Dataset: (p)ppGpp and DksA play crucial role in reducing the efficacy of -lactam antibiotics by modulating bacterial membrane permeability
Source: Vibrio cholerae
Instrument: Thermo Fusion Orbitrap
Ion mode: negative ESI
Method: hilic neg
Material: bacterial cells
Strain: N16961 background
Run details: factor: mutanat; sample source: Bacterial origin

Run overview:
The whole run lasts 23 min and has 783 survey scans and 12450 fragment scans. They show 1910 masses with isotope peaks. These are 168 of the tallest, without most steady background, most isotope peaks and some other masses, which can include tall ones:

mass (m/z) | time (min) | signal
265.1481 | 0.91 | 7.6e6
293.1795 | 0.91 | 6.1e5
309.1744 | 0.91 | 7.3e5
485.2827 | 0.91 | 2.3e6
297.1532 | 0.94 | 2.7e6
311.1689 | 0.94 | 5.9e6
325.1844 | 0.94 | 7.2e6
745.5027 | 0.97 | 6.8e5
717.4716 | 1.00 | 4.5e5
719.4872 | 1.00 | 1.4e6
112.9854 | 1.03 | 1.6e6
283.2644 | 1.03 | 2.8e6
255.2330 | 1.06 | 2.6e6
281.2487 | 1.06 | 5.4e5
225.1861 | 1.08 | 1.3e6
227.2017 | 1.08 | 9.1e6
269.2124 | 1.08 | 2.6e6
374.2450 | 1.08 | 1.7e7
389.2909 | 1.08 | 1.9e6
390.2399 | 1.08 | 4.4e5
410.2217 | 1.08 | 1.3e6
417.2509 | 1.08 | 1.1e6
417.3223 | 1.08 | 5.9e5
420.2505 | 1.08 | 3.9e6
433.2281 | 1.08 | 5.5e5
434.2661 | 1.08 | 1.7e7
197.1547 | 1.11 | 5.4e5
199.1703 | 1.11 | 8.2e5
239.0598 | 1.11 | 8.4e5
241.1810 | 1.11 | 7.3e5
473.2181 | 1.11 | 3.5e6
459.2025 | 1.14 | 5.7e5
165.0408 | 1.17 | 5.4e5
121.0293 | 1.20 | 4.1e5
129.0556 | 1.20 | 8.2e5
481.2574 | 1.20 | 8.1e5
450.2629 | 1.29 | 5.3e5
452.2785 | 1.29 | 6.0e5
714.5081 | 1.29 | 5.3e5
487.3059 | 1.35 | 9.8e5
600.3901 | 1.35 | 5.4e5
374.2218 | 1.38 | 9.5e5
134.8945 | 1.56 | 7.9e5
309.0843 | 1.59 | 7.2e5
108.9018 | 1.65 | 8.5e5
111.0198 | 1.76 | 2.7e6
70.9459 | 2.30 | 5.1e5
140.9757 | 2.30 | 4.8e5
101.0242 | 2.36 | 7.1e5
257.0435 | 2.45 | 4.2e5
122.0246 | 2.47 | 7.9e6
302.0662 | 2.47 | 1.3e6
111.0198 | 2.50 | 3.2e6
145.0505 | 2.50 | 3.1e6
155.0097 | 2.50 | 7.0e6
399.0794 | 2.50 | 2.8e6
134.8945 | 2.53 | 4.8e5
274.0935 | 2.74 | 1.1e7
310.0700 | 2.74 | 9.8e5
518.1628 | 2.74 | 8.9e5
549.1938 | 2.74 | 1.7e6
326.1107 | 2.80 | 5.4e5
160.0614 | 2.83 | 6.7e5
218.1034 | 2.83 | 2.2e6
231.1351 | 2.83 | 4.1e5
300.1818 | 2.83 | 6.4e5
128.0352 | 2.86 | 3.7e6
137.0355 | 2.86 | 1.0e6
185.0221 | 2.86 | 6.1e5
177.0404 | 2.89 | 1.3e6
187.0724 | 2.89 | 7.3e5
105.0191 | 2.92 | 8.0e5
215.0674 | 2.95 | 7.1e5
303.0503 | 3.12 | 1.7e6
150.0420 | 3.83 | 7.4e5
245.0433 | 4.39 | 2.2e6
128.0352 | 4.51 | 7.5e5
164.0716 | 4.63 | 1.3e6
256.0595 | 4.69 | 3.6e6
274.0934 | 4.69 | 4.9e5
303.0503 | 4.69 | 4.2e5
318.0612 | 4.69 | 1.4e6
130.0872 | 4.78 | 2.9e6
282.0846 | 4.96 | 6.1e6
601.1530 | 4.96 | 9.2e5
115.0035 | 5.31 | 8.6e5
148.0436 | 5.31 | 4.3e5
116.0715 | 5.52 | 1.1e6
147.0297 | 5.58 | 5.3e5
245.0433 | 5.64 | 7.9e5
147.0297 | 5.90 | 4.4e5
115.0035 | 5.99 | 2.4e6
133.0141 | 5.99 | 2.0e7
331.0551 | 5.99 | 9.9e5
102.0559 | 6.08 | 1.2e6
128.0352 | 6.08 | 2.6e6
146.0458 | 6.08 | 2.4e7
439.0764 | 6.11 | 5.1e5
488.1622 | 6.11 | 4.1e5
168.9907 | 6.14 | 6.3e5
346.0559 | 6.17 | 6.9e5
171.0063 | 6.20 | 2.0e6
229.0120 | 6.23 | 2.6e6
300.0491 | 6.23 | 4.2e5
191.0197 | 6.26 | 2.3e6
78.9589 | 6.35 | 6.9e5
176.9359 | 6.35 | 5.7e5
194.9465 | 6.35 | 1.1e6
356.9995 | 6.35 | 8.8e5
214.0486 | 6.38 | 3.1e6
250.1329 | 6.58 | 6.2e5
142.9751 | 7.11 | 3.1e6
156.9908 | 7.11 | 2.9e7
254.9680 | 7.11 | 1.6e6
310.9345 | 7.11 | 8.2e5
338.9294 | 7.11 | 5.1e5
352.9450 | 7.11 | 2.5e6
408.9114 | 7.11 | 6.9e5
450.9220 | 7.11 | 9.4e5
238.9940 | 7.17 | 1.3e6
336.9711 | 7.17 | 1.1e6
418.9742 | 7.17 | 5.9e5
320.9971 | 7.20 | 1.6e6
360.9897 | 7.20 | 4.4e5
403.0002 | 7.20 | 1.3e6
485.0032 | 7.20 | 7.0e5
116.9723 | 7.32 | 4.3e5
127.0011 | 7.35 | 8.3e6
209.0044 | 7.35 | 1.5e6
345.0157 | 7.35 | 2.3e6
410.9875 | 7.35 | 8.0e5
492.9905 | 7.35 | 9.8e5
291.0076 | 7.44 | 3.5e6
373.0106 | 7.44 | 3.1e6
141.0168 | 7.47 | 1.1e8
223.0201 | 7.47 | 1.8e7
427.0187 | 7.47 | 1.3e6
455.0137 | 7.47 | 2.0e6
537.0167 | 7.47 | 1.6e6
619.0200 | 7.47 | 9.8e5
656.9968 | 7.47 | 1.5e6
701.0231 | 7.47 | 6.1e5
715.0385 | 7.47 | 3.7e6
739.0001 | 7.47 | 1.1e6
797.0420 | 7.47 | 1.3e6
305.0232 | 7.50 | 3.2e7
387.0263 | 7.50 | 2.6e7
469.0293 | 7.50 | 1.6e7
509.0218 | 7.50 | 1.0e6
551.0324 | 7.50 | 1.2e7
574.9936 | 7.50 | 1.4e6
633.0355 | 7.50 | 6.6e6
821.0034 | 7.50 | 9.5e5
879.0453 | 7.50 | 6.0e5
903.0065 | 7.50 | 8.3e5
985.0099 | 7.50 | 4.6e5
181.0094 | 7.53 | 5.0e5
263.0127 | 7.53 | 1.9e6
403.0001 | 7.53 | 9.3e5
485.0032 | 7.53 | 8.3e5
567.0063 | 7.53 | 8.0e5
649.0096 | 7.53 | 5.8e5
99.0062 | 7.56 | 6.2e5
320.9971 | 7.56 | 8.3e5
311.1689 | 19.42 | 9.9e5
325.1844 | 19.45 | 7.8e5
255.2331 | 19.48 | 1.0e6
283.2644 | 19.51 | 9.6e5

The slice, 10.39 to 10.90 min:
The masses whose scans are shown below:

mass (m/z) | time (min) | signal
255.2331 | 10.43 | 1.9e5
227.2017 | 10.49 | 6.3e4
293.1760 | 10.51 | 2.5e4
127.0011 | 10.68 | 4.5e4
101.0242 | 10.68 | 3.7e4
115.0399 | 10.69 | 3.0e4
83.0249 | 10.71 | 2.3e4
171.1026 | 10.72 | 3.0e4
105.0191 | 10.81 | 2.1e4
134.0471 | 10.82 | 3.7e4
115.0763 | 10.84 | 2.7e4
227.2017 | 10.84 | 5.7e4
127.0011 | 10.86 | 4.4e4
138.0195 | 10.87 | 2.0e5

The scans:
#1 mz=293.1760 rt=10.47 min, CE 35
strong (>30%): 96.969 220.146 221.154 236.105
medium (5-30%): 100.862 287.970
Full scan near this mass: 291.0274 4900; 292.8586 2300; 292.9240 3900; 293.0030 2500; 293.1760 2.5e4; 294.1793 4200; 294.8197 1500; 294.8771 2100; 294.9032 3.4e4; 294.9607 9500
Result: Ion formula C17H25O4-; adduct and structure open. Confidence 1.00.
Peak formulas, by exact mass:
  220.146 = C14H20O2-•
  221.154 = C14H21O2- loss of C3H4O2
  236.105 = C13H16O4-•

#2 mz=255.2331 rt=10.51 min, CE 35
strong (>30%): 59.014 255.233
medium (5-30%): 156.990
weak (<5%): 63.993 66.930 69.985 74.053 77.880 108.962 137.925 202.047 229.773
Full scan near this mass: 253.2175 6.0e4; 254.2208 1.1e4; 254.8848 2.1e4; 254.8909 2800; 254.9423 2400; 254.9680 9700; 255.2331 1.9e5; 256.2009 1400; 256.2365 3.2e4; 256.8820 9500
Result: Ion formula C16H31O2-; adduct and structure open. Confidence 1.00.
Chance of each structure for C16H32O2 [M-H]-:
  Tetradecyl acetate, CCCCCCCCCCCCCCOC(C)=O 0.13
  tetradecan-2-yl acetate, CCCCCCCCCCCCC(C)OC(C)=O 0.03
  tetradecan-5-yl acetate, CCCCCCCCCC(CCCC)OC(C)=O 0.03
  other 0.81
Peak formulas, by exact mass:
  59.014 = C2H3O2-
  255.233 = C16H31O2- (precursor)

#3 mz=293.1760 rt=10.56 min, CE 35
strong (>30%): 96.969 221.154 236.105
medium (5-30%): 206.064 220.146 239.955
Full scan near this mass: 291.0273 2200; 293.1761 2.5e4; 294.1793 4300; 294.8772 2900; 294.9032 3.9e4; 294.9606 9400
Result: Ion formula C17H25O4-; adduct and structure open. Confidence 1.00.
Peak formulas, by exact mass:
  220.146 = C14H20O2-•
  221.154 = C14H21O2- loss of C3H4O2
  236.105 = C13H16O4-•

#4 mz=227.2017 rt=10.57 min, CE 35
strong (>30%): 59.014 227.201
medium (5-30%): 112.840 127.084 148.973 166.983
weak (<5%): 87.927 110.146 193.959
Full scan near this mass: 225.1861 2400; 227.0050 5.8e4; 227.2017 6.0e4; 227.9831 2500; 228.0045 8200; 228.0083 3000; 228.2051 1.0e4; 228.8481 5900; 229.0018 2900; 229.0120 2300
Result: C14H27O2-; most likely C14H28O2 as [M-H]-. No structure assigned. Confidence 0.93.
Chance of each structure for C14H28O2 [M-H]-:
  Dodecyl acetate, CCCCCCCCCCCCOC(C)=O 0.11
  Myristic acid, CCCCCCCCCCCCCC(=O)O 0.10
  other 0.79
Peak formulas, by exact mass:
  59.014 = C2H3O2-
  227.201 = C14H27O2- (precursor)

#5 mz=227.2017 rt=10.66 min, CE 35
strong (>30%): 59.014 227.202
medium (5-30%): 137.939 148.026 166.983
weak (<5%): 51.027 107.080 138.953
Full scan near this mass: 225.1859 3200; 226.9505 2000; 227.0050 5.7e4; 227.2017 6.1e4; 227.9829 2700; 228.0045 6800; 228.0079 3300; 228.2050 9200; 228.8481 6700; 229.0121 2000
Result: C14H27O2-; most likely C14H28O2 as [M-H]-. No structure assigned. Confidence 0.92.
Chance of each structure for C14H28O2 [M-H]-:
  Dodecyl acetate, CCCCCCCCCCCCOC(C)=O 0.11
  Myristic acid, CCCCCCCCCCCCCC(=O)O 0.10
  other 0.79
Peak formulas, by exact mass:
  59.014 = C2H3O2-
  227.202 = C14H27O2- (precursor)

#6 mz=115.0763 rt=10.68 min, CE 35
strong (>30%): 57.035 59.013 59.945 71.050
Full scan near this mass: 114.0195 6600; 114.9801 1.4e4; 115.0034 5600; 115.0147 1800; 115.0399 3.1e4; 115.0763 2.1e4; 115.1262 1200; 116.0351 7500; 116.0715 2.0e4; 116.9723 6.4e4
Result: Ion formula C6H11O2-; adduct and structure open. Confidence 1.00.
Peak formulas, by exact mass:
  57.035 = C3H5O- loss of C3H6O
  59.013 = C2H3O2- loss of C4H8
  71.050 = C4H7O- loss of C2H4O

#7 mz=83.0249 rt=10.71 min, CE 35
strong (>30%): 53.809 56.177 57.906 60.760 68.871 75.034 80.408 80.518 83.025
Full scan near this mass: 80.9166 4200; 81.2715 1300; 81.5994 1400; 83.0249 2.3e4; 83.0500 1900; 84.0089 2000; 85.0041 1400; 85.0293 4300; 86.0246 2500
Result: Tentative composition C3H3N2O-. A better scan would help confirm this. Some main peaks are unassigned, so the spectrum may be mixed.

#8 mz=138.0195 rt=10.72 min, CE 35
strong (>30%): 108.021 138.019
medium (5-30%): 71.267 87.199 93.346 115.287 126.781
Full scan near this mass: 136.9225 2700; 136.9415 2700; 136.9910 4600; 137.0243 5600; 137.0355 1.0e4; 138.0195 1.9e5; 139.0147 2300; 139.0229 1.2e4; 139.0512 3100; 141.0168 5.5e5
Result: Ion formula C6H4NO3-; adduct and structure open. A better scan would help confirm this.

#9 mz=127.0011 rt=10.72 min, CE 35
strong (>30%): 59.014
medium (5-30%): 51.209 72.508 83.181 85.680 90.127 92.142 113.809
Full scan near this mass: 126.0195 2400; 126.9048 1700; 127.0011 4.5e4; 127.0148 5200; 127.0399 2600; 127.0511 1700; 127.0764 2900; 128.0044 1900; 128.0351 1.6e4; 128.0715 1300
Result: Ion formula C3H4NaO4-; adduct and structure open. Another ion of the same compound would help confirm this. Some main peaks are unassigned, so the spectrum may be mixed.

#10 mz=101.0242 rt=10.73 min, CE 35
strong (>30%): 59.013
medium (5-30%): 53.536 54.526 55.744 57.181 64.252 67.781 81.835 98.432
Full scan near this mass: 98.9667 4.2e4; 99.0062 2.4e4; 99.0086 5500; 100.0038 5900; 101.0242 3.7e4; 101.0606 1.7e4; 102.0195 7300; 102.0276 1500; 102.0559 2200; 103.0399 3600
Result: Ion formula C4H5O3-; adduct and structure open. A better scan would help confirm this. Some main peaks are unassigned, so the spectrum may be mixed.

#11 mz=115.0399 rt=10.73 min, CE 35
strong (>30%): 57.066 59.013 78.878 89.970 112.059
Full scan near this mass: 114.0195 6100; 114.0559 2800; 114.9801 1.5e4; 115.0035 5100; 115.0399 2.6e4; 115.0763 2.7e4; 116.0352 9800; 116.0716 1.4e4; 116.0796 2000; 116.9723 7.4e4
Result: Tentative composition C5H7O3-. Some main peaks are unassigned, so the spectrum may be mixed. The spectrum may be mixed.

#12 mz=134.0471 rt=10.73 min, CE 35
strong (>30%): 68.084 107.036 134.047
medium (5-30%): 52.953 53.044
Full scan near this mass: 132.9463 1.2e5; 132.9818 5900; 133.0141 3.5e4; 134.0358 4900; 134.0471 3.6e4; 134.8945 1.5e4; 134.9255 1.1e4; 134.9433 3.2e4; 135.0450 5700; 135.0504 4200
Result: Ion formula C5H4N5-; adduct and structure open.

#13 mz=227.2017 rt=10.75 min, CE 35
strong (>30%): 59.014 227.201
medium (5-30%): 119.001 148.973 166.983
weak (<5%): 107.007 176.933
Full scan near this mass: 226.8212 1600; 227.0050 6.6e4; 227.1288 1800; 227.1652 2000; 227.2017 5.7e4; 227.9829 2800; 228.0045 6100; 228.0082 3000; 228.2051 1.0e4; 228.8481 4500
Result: C14H27O2-; most likely C14H28O2 as [M-H]-. No structure assigned. Confidence 0.94. Likely class: Fatty Acyls.
Chance of each structure for C14H28O2 [M-H]-:
  Dodecyl acetate, CCCCCCCCCCCCOC(C)=O 0.11
  Myristic acid, CCCCCCCCCCCCCC(=O)O 0.10
  other 0.79
Peak formulas, by exact mass:
  59.014 = C2H3O2-
  227.201 = C14H27O2- (precursor)

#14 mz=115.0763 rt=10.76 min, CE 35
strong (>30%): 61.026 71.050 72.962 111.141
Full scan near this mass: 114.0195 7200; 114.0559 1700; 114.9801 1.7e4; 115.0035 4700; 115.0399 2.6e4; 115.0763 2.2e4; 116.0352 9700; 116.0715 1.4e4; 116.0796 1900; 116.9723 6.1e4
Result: Tentative composition C6H11O2-. Some main peaks are unassigned, so the spectrum may be mixed. The spectrum may be mixed.

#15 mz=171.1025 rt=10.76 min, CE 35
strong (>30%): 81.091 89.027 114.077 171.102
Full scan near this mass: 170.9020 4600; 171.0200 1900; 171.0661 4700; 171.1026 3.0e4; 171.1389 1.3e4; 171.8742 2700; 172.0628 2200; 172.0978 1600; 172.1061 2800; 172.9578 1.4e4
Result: C9H15O3-; most likely C9H16O3 as [M-H]-. No structure assigned.

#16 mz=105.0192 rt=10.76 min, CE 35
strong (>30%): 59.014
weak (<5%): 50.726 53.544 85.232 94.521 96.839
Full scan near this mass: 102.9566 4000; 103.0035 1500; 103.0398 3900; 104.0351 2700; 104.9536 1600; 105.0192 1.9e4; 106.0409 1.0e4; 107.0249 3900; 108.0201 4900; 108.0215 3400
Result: Ion formula C3H5O4-; adduct and structure open. A better scan would help confirm this. Confidence 0.98.
Peak formulas, by exact mass:
  59.014 = C2H3O2- loss of CH2O2

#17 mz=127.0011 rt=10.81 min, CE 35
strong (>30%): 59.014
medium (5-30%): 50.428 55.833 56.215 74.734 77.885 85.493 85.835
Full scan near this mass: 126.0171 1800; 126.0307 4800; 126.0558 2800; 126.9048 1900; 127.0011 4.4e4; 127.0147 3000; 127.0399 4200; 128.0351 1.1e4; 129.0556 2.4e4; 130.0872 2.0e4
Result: Ion formula C3H4NaO4-; adduct and structure open. Another ion of the same compound would help confirm this. Some main peaks are unassigned, so the spectrum may be mixed.

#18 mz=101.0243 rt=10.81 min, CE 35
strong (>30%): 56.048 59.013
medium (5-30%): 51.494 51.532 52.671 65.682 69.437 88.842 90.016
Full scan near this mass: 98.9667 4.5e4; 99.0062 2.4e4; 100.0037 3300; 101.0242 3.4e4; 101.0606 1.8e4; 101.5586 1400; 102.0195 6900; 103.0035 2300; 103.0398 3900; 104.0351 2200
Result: Tentative composition C4H5O3-. Some main peaks are unassigned, so the spectrum may be mixed.

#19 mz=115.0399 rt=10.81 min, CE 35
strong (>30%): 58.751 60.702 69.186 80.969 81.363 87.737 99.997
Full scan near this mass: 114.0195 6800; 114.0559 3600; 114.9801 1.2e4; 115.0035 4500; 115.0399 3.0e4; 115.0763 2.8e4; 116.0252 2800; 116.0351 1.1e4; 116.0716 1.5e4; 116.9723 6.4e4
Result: Tentative composition C5H7O3-. A better scan would help confirm this. Some main peaks are unassigned, so the spectrum may be mixed. The spectrum may be mixed.

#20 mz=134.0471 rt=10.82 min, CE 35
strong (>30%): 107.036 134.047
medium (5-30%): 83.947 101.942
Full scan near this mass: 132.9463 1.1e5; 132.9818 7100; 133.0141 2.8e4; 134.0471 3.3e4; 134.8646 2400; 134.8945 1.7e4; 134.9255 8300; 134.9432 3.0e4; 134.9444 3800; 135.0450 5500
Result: Ion formula C5H4N5-; adduct and structure open. Confidence 1.00.
Peak formulas, by exact mass:
  107.036 = C4H3N4- loss of HCN
  134.047 = C5H4N5- (precursor)

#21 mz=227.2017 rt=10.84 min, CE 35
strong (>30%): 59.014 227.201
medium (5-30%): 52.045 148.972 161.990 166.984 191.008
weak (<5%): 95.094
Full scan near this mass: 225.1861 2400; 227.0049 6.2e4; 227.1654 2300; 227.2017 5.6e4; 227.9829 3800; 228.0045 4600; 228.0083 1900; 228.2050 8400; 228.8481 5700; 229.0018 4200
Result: C14H27O2-; most likely C14H28O2 as [M-H]-. No structure assigned. Confidence 0.93.
Chance of each structure for C14H28O2 [M-H]-:
  Dodecyl acetate, CCCCCCCCCCCCOC(C)=O 0.11
  Myristic acid, CCCCCCCCCCCCCC(=O)O 0.10
  other 0.79
Peak formulas, by exact mass:
  59.014 = C2H3O2-
  227.201 = C14H27O2- (precursor)

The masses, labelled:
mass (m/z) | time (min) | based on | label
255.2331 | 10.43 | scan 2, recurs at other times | C16H31O2- (perhaps background, or a peak's tail)
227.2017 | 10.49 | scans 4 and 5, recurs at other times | probably C14H28O2 [M-H]- (perhaps background, or a peak's tail)
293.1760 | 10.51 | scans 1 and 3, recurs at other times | C17H25O4- (perhaps background, or a peak's tail)
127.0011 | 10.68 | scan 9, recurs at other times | probably C3H4NaO4- (the spectrum may be mixed) (perhaps background, or a peak's tail)
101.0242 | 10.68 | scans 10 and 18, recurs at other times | probably C4H5O3- (the spectrum may be mixed) (perhaps background, or a peak's tail)
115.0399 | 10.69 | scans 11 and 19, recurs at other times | tentatively C5H7O3- (the spectrum may be mixed) (perhaps background, or a peak's tail)
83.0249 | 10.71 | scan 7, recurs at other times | tentatively C3H3N2O- (the spectrum may be mixed) (perhaps background, or a peak's tail)
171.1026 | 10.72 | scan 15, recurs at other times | probably C9H16O3 [M-H]- (perhaps background, or a peak's tail)
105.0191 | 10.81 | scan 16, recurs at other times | probably C3H5O4- (perhaps background, or a peak's tail)
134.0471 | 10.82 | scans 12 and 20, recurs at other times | probably C5H4N5- (perhaps background, or a peak's tail)
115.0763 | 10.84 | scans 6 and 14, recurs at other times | C6H11O2- (perhaps background, or a peak's tail)
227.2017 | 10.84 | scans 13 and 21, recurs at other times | probably C14H28O2 [M-H]- (perhaps background, or a peak's tail)
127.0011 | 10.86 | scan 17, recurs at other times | probably C3H4NaO4- (the spectrum may be mixed) (perhaps background, or a peak's tail)
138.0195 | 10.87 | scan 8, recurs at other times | probably C6H4NO3- (perhaps background, or a peak's tail)